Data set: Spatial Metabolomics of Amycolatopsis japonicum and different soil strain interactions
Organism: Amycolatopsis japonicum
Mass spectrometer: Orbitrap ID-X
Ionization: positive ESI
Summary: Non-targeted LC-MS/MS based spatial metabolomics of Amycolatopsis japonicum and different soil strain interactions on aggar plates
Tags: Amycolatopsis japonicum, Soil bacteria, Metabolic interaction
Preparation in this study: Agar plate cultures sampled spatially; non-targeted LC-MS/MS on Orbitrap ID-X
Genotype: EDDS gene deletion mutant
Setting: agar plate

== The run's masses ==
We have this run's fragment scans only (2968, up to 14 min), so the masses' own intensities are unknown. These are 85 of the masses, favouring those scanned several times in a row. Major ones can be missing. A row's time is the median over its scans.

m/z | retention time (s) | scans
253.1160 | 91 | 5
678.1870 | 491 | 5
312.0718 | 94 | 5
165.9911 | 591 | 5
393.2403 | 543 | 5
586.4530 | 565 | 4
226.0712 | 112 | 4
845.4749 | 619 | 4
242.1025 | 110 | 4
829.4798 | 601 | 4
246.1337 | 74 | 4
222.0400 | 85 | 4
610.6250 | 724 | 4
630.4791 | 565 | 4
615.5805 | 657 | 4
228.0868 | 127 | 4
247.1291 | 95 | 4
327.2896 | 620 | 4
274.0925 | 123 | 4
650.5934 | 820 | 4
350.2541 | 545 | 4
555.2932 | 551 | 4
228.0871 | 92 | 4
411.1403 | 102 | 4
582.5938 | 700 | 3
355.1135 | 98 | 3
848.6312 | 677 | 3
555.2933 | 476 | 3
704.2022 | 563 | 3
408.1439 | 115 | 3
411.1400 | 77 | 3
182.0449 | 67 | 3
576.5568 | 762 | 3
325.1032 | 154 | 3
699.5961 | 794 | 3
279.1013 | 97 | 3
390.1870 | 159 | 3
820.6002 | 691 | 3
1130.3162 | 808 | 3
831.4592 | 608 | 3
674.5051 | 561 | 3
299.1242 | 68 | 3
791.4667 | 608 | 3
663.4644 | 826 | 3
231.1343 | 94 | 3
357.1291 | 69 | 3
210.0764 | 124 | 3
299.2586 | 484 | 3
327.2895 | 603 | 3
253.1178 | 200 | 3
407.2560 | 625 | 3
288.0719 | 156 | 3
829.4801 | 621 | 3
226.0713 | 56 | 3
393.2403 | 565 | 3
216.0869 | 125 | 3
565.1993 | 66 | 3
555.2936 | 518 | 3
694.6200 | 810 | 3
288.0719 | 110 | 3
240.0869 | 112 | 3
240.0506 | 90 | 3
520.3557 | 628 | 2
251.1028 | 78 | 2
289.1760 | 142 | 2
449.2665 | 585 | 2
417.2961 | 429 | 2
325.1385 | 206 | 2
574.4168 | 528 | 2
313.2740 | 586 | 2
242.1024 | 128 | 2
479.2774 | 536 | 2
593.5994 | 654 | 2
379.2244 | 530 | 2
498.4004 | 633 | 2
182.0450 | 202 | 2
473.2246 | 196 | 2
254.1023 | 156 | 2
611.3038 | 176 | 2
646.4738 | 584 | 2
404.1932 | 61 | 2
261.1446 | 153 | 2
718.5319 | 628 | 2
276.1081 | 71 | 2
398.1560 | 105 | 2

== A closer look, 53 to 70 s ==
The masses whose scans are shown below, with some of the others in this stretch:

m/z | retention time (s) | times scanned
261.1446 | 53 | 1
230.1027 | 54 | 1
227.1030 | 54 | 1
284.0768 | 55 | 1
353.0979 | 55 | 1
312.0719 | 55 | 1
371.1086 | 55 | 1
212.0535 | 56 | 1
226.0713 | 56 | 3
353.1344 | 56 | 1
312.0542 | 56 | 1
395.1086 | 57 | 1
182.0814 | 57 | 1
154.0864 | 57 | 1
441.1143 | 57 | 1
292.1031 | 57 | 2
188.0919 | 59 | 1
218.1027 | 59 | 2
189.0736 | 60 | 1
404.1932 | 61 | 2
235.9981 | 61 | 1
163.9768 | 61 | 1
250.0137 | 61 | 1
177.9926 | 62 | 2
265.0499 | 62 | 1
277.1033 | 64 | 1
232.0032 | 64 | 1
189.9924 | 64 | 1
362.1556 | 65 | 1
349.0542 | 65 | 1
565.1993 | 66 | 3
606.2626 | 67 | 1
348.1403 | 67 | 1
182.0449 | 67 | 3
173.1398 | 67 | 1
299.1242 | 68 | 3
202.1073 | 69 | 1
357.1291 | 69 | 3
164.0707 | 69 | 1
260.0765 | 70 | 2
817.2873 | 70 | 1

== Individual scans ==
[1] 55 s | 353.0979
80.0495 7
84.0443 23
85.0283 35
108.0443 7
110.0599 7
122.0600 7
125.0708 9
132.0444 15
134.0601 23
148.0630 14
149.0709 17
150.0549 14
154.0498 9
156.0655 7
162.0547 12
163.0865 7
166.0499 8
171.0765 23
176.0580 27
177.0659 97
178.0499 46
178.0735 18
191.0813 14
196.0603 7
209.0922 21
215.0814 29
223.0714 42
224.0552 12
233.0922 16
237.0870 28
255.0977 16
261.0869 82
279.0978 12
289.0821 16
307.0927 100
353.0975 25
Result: Composition C15H17N2O8+; not identified further. Estimated probability 0.92.
Peak assignments:
80.0495 C5H6N+
84.0443 C4H6NO+
85.0283 C4H5O2+
108.0443 C6H6NO+
110.0599 C6H8NO+
122.0600 C7H8NO+
125.0708 C6H9N2O+
132.0444 C8H6NO+
134.0601 C8H8NO+
148.0630 C8H8N2O+•
149.0709 C8H9N2O+
150.0549 C8H8NO2+
154.0498 C7H8NO3+
156.0655 C7H10NO3+
162.0547 C9H8NO2+
163.0865 C9H11N2O+
166.0499 C8H8NO3+
171.0765 C7H11N2O3+
176.0580 C9H8N2O2+•
177.0659 C9H9N2O2+
178.0499 C9H8NO3+
178.0735 C9H10N2O2+•
191.0813 C10H11N2O2+
196.0603 C9H10NO4+
209.0922 C10H13N2O3+
215.0814 C12H11N2O2+
223.0714 C10H11N2O4+
224.0552 C10H10NO5+
233.0922 C12H13N2O3+
237.0870 C11H13N2O4+
255.0977 C11H15N2O5+
261.0869 C13H13N2O4+
279.0978 C13H15N2O5+
289.0821 C14H13N2O5+
307.0927 C14H15N2O6+
353.0975 precursor

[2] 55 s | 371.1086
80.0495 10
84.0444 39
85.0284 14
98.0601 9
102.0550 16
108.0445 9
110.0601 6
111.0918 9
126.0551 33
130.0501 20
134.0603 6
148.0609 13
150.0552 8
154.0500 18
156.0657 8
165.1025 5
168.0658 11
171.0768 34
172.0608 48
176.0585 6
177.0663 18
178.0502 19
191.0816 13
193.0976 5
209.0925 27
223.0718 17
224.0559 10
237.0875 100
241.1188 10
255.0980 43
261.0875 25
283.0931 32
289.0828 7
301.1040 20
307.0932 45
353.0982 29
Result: Ion C15H19N2O9+, likely [M+H]+ of C15H18N2O9; structure open. Estimated probability 0.87.
Peak assignments:
80.0495 C5H6N+
84.0444 C4H6NO+
85.0284 C4H5O2+
98.0601 C5H8NO+
102.0550 C4H8NO2+
108.0445 C6H6NO+
110.0601 C6H8NO+
111.0918 C6H11N2+
126.0551 C6H8NO2+
130.0501 C5H8NO3+
134.0603 C8H8NO+
148.0609 C5H10NO4+
150.0552 C8H8NO2+
154.0500 C7H8NO3+
156.0657 C7H10NO3+
165.1025 C9H13N2O+
168.0658 C8H10NO3+
171.0768 C7H11N2O3+
172.0608 C7H10NO4+
177.0663 C9H9N2O2+
178.0502 C9H8NO3+
191.0816 C10H11N2O2+
193.0976 C10H13N2O2+
209.0925 C10H13N2O3+
223.0718 C10H11N2O4+
224.0559 C10H10NO5+
237.0875 C11H13N2O4+
241.1188 C11H17N2O4+
255.0980 C11H15N2O5+
261.0875 C13H13N2O4+
283.0931 C12H15N2O6+
307.0932 C14H15N2O6+
353.0982 C15H17N2O8+

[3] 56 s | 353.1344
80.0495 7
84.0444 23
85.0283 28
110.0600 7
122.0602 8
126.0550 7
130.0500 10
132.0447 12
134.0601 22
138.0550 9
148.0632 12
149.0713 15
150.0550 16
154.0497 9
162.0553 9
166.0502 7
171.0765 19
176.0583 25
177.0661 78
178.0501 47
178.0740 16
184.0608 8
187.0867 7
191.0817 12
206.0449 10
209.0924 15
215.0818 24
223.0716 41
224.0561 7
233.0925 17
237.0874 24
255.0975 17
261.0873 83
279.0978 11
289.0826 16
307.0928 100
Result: Mass differences fit C2H6O to 307.0928, C6H10O5 to 191.0817, C8H13NO5 to 150.0550. Formula candidates: C16H21N2O7+ 0.80. Top candidate: [M+H]+ of C16H20N2O7. If C16H21N2O7+: peaks explained: 307.0928 C14H15N2O6+, 289.0826 C14H13N2O5+, 279.0978 C13H15N2O5+, 261.0873 C13H13N2O4+, 255.0975 C11H15N2O5+, 237.0874 C11H13N2O4+, 233.0925 C12H13N2O3+, 224.0561 C10H10NO5+, 223.0716 C10H11N2O4+, 215.0818 C12H11N2O2+, 209.0924 C10H13N2O3+, 206.0449 C10H8NO4+, 191.0817 C10H11N2O2+, 187.0867 C11H11N2O+, 184.0608 C8H10NO4+, 178.0501 C9H8NO3+, 177.0661 C9H9N2O2+, 171.0765 C7H11N2O3+, 166.0502 C8H8NO3+, 162.0553 C9H8NO2+, 154.0497 C7H8NO3+, 150.0550 C8H8NO2+, 149.0713 C8H9N2O+, 138.0550 C7H8NO2+, 134.0601 C8H8NO+, 132.0447 C8H6NO+, 130.0500 C5H8NO3+, 126.0550 C6H8NO2+, 122.0602 C7H8NO+, 110.0600 C6H8NO+, 85.0283 C4H5O2+, 84.0444 C4H6NO+, 80.0495 C5H6N+. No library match.

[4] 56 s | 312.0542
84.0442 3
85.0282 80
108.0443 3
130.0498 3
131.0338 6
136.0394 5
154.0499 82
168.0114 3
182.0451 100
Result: Ion C13H14NO6S+; neutral C13H13NO6S, RDBE 8; structure open.
Peak assignments:
85.0282 C4H5O2+
131.0338 C5H7O4+
136.0394 C7H6NO2+
154.0499 C7H8NO3+
182.0451 C8H8NO4+

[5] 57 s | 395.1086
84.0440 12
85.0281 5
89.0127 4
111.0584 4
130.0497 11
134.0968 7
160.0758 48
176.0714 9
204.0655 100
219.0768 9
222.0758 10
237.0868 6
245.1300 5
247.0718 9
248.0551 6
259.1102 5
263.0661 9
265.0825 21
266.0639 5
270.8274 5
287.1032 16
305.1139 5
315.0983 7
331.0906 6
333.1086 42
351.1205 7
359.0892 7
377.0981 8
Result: Formula only (level 4): ion C17H19N2O9+; adduct uncertain.
Peak assignments:
84.0440 C4H6NO+
85.0281 C4H5O2+
130.0497 C5H8NO3+
134.0968 C9H12N+
160.0758 C10H10NO+
176.0714 C10H10NO2+
204.0655 C11H10NO3+
219.0768 C11H11N2O3+
222.0758 C11H12NO4+
237.0868 C11H13N2O4+
247.0718 C12H11N2O4+
248.0551 C12H10NO5+
263.0661 C12H11N2O5+
265.0825 C12H13N2O5+
287.1032 C15H15N2O4+
305.1139 C15H17N2O5+
315.0983 C16H15N2O5+
333.1086 C16H17N2O6+
377.0981 C17H17N2O8+

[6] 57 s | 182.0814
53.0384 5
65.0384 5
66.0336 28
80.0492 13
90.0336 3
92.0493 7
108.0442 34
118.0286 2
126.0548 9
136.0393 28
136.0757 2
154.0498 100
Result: Composition C9H12NO3+; not identified further. Estimated probability 1.00.
Peak assignments:
53.0384 C4H5+
65.0384 C5H5+
66.0336 C4H4N+
80.0492 C5H6N+
92.0493 C6H6N+
108.0442 C6H6NO+
126.0548 C6H8NO2+
136.0393 C7H6NO2+
154.0498 C7H8NO3+

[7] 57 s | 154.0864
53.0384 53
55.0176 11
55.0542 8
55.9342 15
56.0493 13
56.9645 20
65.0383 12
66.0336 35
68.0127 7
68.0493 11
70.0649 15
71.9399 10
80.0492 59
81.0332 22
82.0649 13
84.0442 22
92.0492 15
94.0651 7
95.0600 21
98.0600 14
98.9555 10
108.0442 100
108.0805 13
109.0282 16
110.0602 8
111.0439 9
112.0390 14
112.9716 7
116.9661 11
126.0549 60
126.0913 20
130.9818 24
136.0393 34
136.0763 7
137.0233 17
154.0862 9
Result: Composition C8H12NO2+; not identified further. Estimated probability 1.00.
Peak assignments:
53.0384 C4H5+
55.0176 C3H3O+
55.0542 C4H7+
56.0493 C3H6N+
65.0383 C5H5+
66.0336 C4H4N+
68.0127 C3H2NO+
68.0493 C4H6N+
70.0649 C4H8N+
80.0492 C5H6N+
81.0332 C5H5O+
82.0649 C5H8N+
84.0442 C4H6NO+
92.0492 C6H6N+
94.0651 C6H8N+
98.0600 C5H8NO+
108.0442 C6H6NO+
108.0805 C7H10N+
109.0282 C6H5O2+
110.0602 C6H8NO+
111.0439 C6H7O2+
112.0390 C5H6NO2+
126.0549 C6H8NO2+
126.0913 C7H12NO+
136.0763 C8H10NO+
154.0862 precursor

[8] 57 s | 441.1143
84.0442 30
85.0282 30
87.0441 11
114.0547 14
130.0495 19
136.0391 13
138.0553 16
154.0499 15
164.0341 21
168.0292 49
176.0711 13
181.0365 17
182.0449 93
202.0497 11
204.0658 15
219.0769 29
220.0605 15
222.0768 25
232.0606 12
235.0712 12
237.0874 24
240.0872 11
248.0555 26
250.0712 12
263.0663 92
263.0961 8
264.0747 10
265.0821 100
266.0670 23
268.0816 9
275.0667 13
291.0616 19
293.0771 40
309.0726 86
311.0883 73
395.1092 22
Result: Mass differences fit CH2O2 to 395.1092, C5H8O4 to 309.0726, C6H8O6 to 265.0821. Fragments with one fitting formula: 154.0499 C7H8NO3+, 138.0553 C7H8NO2+, 130.0495 C5H8NO3+, 114.0547 C5H8NO2+, 87.0441 C4H7O2+, 85.0282 C4H5O2+, 84.0442 C4H6NO+. No confident formula. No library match.

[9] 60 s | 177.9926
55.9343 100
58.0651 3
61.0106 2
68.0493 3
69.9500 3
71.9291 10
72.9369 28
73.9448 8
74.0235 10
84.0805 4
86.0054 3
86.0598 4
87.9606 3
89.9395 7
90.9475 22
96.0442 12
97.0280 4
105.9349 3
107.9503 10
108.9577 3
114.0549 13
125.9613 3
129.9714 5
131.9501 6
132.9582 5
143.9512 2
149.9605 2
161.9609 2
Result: Likely inorganic or metal-containing ion. Estimated probability 0.80.

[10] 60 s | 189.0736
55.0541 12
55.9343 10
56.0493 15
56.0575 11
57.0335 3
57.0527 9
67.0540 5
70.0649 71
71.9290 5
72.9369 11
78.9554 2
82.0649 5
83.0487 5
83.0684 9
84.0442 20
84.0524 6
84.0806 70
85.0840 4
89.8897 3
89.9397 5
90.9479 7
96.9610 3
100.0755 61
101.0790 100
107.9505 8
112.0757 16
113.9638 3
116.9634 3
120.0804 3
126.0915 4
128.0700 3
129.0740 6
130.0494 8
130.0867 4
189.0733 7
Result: Fragments with one fitting formula: 130.0494 C5H8NO3+, 112.0757 C6H10NO+, 84.0806 C5H10N+, 84.0442 C4H6NO+, 82.0649 C5H8N+, 70.0649 C4H8N+, 56.0493 C3H6N+, 55.0541 C4H7+. No confident formula. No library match.

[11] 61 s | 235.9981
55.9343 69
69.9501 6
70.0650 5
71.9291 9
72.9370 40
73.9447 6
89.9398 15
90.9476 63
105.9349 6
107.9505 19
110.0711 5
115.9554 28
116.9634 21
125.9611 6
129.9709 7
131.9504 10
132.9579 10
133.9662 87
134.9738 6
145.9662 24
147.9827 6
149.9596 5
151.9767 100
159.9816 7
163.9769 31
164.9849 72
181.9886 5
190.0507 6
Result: Likely inorganic or metal-containing ion. Estimated probability 0.80.

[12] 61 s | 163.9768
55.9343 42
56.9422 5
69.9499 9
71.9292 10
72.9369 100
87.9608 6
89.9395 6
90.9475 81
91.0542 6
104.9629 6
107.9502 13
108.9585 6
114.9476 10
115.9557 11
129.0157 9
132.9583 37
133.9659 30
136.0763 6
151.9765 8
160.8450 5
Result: Likely inorganic or metal-containing ion. Estimated probability 0.80.

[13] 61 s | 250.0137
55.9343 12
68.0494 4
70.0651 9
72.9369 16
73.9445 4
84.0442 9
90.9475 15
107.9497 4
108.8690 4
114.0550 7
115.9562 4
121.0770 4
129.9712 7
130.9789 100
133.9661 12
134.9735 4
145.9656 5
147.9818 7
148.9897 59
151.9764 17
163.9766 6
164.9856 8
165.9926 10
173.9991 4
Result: Likely inorganic or metal-containing ion. Estimated probability 0.80.

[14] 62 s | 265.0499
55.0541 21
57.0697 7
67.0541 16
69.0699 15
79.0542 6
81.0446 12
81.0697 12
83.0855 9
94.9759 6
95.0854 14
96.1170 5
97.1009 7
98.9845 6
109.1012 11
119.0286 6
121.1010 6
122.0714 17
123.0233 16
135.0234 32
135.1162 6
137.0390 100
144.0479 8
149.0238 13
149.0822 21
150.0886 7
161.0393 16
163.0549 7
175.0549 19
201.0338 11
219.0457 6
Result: Mass differences fit CH2O2 + H2O to 201.0338. Fragments with one fitting formula: 149.0822 C7H9N4+, 122.0714 C6H8N3+, 83.0855 C6H11+, 81.0697 C6H9+, 81.0446 C4H5N2+, 79.0542 C6H7+, 69.0699 C5H9+, 67.0541 C5H7+, 57.0697 C4H9+, 55.0541 C4H7+. No confident formula. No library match.

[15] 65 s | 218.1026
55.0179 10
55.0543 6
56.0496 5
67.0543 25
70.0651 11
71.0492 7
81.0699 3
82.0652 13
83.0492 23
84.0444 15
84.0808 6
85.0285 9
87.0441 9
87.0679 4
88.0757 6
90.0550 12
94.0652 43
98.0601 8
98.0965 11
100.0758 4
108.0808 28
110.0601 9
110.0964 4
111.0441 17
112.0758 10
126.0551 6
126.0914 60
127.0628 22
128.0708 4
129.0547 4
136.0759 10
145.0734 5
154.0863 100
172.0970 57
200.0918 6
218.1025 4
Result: Ion C9H16NO5+, likely [M+H]+ of C9H15NO5; structure open. Estimated probability 0.95.
Candidates for C9H15NO5 [M+H]+, with the chance of each:
0.27 2-morpholin-4-ylpentanedioic acid, O=C(O)CCC(C(=O)O)N1CCOCC1
0.73 something else
Peak assignments:
55.0179 C3H3O+
55.0543 C4H7+
56.0496 C3H6N+
67.0543 C5H7+
70.0651 C4H8N+
71.0492 C4H7O+
82.0652 C5H8N+
83.0492 C5H7O+
84.0444 C4H6NO+
84.0808 C5H10N+
85.0285 C4H5O2+
87.0441 C4H7O2+
88.0757 C4H10NO+
90.0550 C3H8NO2+
94.0652 C6H8N+
98.0601 C5H8NO+
98.0965 C6H12N+
108.0808 C7H10N+
110.0601 C6H8NO+
111.0441 C6H7O2+
112.0758 C6H10NO+
126.0551 C6H8NO2+
126.0914 C7H12NO+
129.0547 C6H9O3+
136.0759 C8H10NO+
154.0863 C8H12NO2+
172.0970 C8H14NO3+
200.0918 C9H14NO4+
218.1025 precursor

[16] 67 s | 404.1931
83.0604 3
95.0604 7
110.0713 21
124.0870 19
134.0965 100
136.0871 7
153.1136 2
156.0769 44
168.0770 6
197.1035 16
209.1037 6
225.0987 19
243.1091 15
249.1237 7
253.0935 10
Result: [M+H]+ of C19H25N5O5; a weak lead is CNC(Cc1ccccc1)C(=O)NC(CNC(Cc1c[nH]cn1)C(=O)O)C(=O)O or something close to it. Estimated probability 0.68.
Peak assignments:
95.0604 C5H7N2+
110.0713 C5H8N3+
124.0870 C6H10N3+
134.0965 C9H12N+
136.0871 C7H10N3+
156.0769 C6H10N3O2+
168.0770 C7H10N3O2+
197.1035 C8H13N4O2+
209.1037 C9H13N4O2+
225.0987 C9H13N4O3+
243.1091 C9H15N4O4+
249.1237 C13H17N2O3+
253.0935 C10H13N4O4+

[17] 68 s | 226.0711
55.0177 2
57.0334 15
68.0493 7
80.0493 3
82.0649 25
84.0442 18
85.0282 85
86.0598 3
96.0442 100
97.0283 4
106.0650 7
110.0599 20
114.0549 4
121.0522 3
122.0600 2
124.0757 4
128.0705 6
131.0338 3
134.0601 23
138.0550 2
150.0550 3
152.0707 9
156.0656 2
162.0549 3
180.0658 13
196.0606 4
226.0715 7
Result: Composition C10H12NO5+; not identified further. Estimated probability 0.99.
Peak assignments:
57.0334 C3H5O+
68.0493 C4H6N+
82.0649 C5H8N+
84.0442 C4H6NO+
85.0282 C4H5O2+
96.0442 C5H6NO+
106.0650 C7H8N+
110.0599 C6H8NO+
114.0549 C5H8NO2+
124.0757 C7H10NO+
128.0705 C6H10NO2+
134.0601 C8H8NO+
152.0707 C8H10NO2+
180.0658 C9H10NO3+
226.0715 precursor

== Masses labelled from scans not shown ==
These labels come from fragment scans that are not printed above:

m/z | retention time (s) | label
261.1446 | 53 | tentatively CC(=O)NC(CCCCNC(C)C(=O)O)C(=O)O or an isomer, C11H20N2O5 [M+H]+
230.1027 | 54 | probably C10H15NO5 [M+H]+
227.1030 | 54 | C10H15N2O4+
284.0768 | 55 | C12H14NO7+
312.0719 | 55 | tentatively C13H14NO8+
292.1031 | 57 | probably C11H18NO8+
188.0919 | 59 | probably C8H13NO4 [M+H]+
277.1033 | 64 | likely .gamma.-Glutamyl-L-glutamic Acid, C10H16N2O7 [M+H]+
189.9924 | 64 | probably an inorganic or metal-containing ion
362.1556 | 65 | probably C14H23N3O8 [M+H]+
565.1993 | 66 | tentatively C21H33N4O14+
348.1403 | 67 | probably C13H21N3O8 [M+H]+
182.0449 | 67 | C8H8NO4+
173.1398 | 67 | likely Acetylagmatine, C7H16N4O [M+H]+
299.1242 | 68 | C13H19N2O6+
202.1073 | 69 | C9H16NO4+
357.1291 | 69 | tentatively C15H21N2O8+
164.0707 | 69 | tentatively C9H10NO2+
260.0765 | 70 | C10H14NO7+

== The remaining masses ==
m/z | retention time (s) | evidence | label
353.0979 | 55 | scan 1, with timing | probably [M+H-H2O]+ of the molecule that gives 371.1086 (C15H18N2O9)
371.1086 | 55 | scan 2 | probably C15H18N2O9 [M+H]+
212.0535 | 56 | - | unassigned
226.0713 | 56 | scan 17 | C10H12NO5+
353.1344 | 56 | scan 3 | unassigned
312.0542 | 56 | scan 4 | C13H14NO6S+
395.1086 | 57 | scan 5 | C17H19N2O9+
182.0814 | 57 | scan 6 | C9H12NO3+
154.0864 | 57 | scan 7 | C8H12NO2+
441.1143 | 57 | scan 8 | unassigned
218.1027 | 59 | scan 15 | probably C9H15NO5 [M+H]+
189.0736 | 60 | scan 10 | unassigned
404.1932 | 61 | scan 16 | tentatively CNC(Cc1ccccc1)C(=O)NC(CNC(Cc1c[nH]cn1)C(=O)O)C(=O)O or an isomer, C19H25N5O5 [M+H]+
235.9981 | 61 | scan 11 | probably an inorganic or metal-containing ion
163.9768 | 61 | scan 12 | probably an inorganic or metal-containing ion
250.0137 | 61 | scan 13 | probably an inorganic or metal-containing ion
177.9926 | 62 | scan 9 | probably an inorganic or metal-containing ion
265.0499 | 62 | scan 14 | unassigned
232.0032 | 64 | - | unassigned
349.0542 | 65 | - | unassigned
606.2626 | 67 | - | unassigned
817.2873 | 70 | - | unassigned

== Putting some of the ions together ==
- At 55 s, 2 masses probably come from one molecule, C15H18N2O9: 371.1086 [M+H]+ and 353.0979 [M+H-H2O]+.